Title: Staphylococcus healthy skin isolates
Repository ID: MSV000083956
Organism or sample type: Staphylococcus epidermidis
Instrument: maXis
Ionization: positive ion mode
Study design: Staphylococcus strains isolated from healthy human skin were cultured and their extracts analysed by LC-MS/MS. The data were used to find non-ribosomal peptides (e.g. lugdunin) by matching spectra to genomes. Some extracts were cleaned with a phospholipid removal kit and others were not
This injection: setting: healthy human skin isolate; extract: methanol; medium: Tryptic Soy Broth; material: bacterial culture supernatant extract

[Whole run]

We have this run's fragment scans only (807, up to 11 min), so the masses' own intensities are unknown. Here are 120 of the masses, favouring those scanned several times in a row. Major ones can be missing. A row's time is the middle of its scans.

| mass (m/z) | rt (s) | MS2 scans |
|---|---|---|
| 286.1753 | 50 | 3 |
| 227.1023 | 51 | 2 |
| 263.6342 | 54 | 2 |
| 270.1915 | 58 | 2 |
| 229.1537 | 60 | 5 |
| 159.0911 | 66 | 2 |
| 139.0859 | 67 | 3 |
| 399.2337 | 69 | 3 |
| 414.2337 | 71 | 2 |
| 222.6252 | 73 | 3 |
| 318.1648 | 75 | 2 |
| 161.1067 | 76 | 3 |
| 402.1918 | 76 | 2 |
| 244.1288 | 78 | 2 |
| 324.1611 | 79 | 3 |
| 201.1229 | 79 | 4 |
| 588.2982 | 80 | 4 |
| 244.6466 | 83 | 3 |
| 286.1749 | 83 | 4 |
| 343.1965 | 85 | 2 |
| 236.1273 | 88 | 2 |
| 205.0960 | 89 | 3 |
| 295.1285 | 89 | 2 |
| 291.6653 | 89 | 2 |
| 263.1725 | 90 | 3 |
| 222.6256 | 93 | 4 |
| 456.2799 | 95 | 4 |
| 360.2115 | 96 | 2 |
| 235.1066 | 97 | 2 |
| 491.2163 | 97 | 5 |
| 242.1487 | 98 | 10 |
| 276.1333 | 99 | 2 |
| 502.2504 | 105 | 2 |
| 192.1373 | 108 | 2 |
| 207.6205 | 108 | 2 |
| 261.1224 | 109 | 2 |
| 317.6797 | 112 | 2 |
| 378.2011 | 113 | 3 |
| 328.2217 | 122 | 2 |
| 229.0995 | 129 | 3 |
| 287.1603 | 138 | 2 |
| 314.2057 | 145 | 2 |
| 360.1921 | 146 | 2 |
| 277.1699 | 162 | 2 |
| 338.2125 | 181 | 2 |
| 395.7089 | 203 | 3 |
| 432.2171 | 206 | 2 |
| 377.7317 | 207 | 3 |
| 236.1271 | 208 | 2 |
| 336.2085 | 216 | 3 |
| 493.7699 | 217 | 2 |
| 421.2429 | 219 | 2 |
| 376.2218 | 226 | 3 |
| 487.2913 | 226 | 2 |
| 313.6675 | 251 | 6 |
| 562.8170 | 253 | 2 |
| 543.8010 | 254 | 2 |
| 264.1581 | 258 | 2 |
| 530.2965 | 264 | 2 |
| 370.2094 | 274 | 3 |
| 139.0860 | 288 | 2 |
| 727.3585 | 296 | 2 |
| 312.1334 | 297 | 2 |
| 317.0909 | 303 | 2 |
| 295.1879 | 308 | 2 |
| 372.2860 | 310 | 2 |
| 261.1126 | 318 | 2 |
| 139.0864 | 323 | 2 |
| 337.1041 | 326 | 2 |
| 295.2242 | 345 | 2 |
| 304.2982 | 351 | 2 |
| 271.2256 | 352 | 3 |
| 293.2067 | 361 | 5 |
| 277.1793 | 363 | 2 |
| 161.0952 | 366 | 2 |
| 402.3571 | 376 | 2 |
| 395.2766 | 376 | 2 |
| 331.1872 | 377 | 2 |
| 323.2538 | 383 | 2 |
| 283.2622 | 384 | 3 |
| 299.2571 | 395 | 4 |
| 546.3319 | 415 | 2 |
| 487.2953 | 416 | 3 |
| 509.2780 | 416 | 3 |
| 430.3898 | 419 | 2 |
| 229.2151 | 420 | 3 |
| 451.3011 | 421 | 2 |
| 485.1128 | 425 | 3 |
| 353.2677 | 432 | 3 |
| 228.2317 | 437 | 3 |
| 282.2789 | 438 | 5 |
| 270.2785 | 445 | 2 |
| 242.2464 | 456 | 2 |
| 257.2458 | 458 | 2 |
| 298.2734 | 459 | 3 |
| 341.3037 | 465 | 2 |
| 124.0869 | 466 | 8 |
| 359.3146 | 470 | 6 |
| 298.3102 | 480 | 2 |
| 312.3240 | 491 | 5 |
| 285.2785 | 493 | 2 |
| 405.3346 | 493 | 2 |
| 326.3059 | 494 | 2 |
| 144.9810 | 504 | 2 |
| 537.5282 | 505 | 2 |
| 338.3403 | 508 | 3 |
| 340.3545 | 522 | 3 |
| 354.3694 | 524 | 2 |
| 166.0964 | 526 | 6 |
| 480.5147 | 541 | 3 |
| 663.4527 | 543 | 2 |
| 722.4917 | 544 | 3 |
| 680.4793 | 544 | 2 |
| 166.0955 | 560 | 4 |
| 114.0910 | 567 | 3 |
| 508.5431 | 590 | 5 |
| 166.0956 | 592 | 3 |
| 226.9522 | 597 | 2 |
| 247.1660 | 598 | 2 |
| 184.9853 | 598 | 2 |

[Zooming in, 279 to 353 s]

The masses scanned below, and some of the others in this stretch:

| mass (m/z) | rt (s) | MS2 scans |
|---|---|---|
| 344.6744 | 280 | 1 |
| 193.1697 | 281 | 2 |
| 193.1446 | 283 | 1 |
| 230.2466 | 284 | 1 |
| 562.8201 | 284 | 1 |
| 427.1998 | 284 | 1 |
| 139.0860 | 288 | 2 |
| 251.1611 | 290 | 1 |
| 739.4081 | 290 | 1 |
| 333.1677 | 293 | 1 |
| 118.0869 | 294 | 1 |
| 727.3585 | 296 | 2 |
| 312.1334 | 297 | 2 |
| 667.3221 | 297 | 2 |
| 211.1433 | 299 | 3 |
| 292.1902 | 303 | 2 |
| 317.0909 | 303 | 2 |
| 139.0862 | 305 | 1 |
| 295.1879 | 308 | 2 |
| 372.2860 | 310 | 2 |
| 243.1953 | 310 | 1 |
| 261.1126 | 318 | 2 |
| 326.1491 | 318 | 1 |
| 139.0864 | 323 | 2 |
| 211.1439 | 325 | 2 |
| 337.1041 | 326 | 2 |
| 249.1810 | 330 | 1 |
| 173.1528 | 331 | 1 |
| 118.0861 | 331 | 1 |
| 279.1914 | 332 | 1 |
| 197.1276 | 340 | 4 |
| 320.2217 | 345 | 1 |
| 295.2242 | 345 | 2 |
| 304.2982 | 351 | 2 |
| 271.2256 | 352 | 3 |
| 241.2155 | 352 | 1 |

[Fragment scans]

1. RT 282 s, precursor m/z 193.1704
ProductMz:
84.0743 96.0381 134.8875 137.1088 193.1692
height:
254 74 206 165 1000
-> Ion formula probably C12H21N2+. This scan alone may not settle the call.

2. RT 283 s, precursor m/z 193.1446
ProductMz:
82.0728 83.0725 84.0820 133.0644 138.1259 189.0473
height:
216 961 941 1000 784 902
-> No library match. Tentative formulas, best first: C10H17N4+, score 0.60. The first would be C10H16N4 as [M+H]+. If C10H17N4+: fragments: 138.1259 C9H16N+, 84.0820 C5H10N+.

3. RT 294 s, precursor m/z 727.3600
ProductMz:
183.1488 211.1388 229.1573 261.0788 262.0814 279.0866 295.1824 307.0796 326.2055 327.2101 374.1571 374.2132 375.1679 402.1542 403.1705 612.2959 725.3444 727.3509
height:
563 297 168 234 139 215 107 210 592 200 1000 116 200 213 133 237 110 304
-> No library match. Formula: undetermined.

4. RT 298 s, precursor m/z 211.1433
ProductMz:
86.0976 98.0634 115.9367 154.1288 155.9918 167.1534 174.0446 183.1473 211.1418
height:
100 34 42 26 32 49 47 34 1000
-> Ion formula probably C11H19N2O2+.
Possible structures for C11H18N2O2 [M+H]+ (probability):
- Cyclo(proline-leucine), CC(C)CC1NC(=O)C2CCCN2C1=O: 0.07
- CCCCC1NC(=O)C2CCCN2C1=O: 0.06
- something else: 0.87
Annotated peaks:
- m/z 211.1418 precursor
- m/z 183.1473 C10H19N2O+
- m/z 167.1534 C10H19N2+
- m/z 86.0976 C5H12N+

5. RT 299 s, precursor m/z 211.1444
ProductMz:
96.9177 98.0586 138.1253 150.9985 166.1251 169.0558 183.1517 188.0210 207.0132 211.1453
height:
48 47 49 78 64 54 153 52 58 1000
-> Ion formula probably C11H19N2O2+. This scan alone may not settle the call.

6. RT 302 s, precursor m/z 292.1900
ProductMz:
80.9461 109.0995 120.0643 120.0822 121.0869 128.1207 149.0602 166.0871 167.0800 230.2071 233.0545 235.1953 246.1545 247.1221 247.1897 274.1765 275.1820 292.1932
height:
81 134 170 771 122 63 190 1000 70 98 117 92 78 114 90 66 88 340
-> Tentatively Phe-C8:0, CCCCCCCC(=O)NC(Cc1ccccc1)C(=O)O (C17H25NO3, [M+H]+).
Possible structures for C17H25NO3 [M+H]+ (probability):
- Phe-C8:0, CCCCCCCC(=O)NC(Cc1ccccc1)C(=O)O: 0.57
- something else: 0.43
Annotated peaks:
- m/z 292.1932 precursor
- m/z 274.1765 C17H24NO2+
- m/z 166.0871 C9H12NO2+
- m/z 149.0602 C9H9O2+
- m/z 120.0822 C8H10N+
- m/z 120.0643 C4H10NO3+
- m/z 109.0995 C8H13+

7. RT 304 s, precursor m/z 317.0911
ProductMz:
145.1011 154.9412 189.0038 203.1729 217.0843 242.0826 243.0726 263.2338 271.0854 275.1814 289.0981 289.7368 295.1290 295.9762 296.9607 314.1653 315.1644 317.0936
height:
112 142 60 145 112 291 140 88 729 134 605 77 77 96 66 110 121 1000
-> Composition C19H13N2O3+; not identified further. This scan alone may not settle the call.

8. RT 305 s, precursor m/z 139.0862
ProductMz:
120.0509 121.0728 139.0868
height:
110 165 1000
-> Composition C7H11N2O+; not identified further. This scan alone may not settle the call.

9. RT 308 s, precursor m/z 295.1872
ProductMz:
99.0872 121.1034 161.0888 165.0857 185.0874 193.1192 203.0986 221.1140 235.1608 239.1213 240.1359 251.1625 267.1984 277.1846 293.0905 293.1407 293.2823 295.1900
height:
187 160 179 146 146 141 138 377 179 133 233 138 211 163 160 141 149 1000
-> Ion formula probably C17H27O4+. This scan alone may not settle the call. Much of the strong signal is not assigned to this ion.

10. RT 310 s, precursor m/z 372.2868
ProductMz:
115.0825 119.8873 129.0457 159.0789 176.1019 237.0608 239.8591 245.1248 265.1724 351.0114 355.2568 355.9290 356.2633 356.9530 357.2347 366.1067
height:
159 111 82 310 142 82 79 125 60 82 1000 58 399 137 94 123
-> Ion C19H38N3O4+, likely [M+H]+ of C19H37N3O4; structure open. This scan alone may not settle the call.
Annotated peaks:
- m/z 355.2568 C19H35N2O4+
- m/z 176.1019 C6H14N3O3+
- m/z 129.0457 C8H5N2+

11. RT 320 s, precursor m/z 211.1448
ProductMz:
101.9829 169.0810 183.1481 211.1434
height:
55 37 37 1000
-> Ion formula probably C11H19N2O2+. This scan alone may not settle the call.

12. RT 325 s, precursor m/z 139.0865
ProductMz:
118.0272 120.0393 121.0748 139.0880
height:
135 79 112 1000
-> Composition C7H11N2O+; not identified further. This scan alone may not settle the call.

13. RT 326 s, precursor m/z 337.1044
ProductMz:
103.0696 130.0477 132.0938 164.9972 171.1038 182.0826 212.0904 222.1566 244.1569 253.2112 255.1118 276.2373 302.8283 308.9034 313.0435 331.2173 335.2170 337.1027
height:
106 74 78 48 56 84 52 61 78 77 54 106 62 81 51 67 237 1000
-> Ion formula probably C18H18NaO5+. Another ion of the same compound would help confirm this.

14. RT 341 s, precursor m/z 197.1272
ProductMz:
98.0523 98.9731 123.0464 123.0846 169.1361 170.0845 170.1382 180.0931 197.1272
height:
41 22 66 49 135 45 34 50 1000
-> Ion formula probably C10H17N2O2+. This scan alone may not settle the call.

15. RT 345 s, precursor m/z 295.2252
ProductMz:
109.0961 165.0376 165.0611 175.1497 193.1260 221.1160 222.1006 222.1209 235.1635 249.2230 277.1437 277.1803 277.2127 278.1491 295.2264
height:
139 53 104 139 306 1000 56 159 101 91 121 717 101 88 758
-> Ion formula probably C18H31O3+. Another ion of the same compound would help confirm this. Much of the strong signal is not assigned to this ion.

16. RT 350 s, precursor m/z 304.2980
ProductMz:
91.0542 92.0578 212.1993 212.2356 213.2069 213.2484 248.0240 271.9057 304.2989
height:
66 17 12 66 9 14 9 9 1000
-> Ion formula probably C21H38N+. This scan alone may not settle the call.
Annotated peaks:
- m/z 304.2989 precursor
- m/z 212.2356 C14H30N+
- m/z 91.0542 C7H7+

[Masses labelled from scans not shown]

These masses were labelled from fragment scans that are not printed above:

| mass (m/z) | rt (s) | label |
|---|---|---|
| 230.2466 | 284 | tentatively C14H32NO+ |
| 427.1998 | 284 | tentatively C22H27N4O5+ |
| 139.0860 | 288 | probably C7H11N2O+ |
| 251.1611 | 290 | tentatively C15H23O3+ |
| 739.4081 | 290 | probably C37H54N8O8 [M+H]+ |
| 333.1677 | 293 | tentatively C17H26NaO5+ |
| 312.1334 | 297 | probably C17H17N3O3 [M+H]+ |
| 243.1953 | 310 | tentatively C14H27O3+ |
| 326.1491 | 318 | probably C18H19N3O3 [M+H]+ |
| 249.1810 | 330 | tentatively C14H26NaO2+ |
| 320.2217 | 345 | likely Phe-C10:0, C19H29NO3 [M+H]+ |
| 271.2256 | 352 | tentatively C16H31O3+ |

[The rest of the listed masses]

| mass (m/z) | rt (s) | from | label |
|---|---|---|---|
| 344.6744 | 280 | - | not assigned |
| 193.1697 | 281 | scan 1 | tentatively C12H21N2+ |
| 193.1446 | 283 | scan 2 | not assigned |
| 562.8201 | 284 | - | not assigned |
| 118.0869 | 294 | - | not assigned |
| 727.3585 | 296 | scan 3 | not assigned |
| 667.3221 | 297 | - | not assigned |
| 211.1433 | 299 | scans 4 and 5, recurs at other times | tentatively C11H19N2O2+ (perhaps background, or a peak's tail) |
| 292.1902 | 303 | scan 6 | tentatively Phe-C8:0, C17H25NO3 [M+H]+ |
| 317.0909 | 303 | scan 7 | probably C19H13N2O3+ |
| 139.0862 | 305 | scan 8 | probably C7H11N2O+ |
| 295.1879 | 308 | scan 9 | tentatively C17H27O4+ (the spectrum may be mixed) |
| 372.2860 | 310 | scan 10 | probably C19H37N3O4 [M+H]+ |
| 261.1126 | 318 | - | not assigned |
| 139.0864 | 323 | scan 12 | probably C7H11N2O+ |
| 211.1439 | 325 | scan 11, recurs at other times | tentatively C11H19N2O2+ (perhaps background, or a peak's tail) |
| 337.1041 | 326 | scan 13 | tentatively C18H18NaO5+ |
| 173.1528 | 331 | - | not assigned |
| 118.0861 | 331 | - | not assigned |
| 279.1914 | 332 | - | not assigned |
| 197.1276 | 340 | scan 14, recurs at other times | tentatively C10H17N2O2+ (perhaps background, or a peak's tail) |
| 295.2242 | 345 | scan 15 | tentatively C18H31O3+ (the spectrum may be mixed) |
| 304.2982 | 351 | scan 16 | tentatively C21H38N+ |
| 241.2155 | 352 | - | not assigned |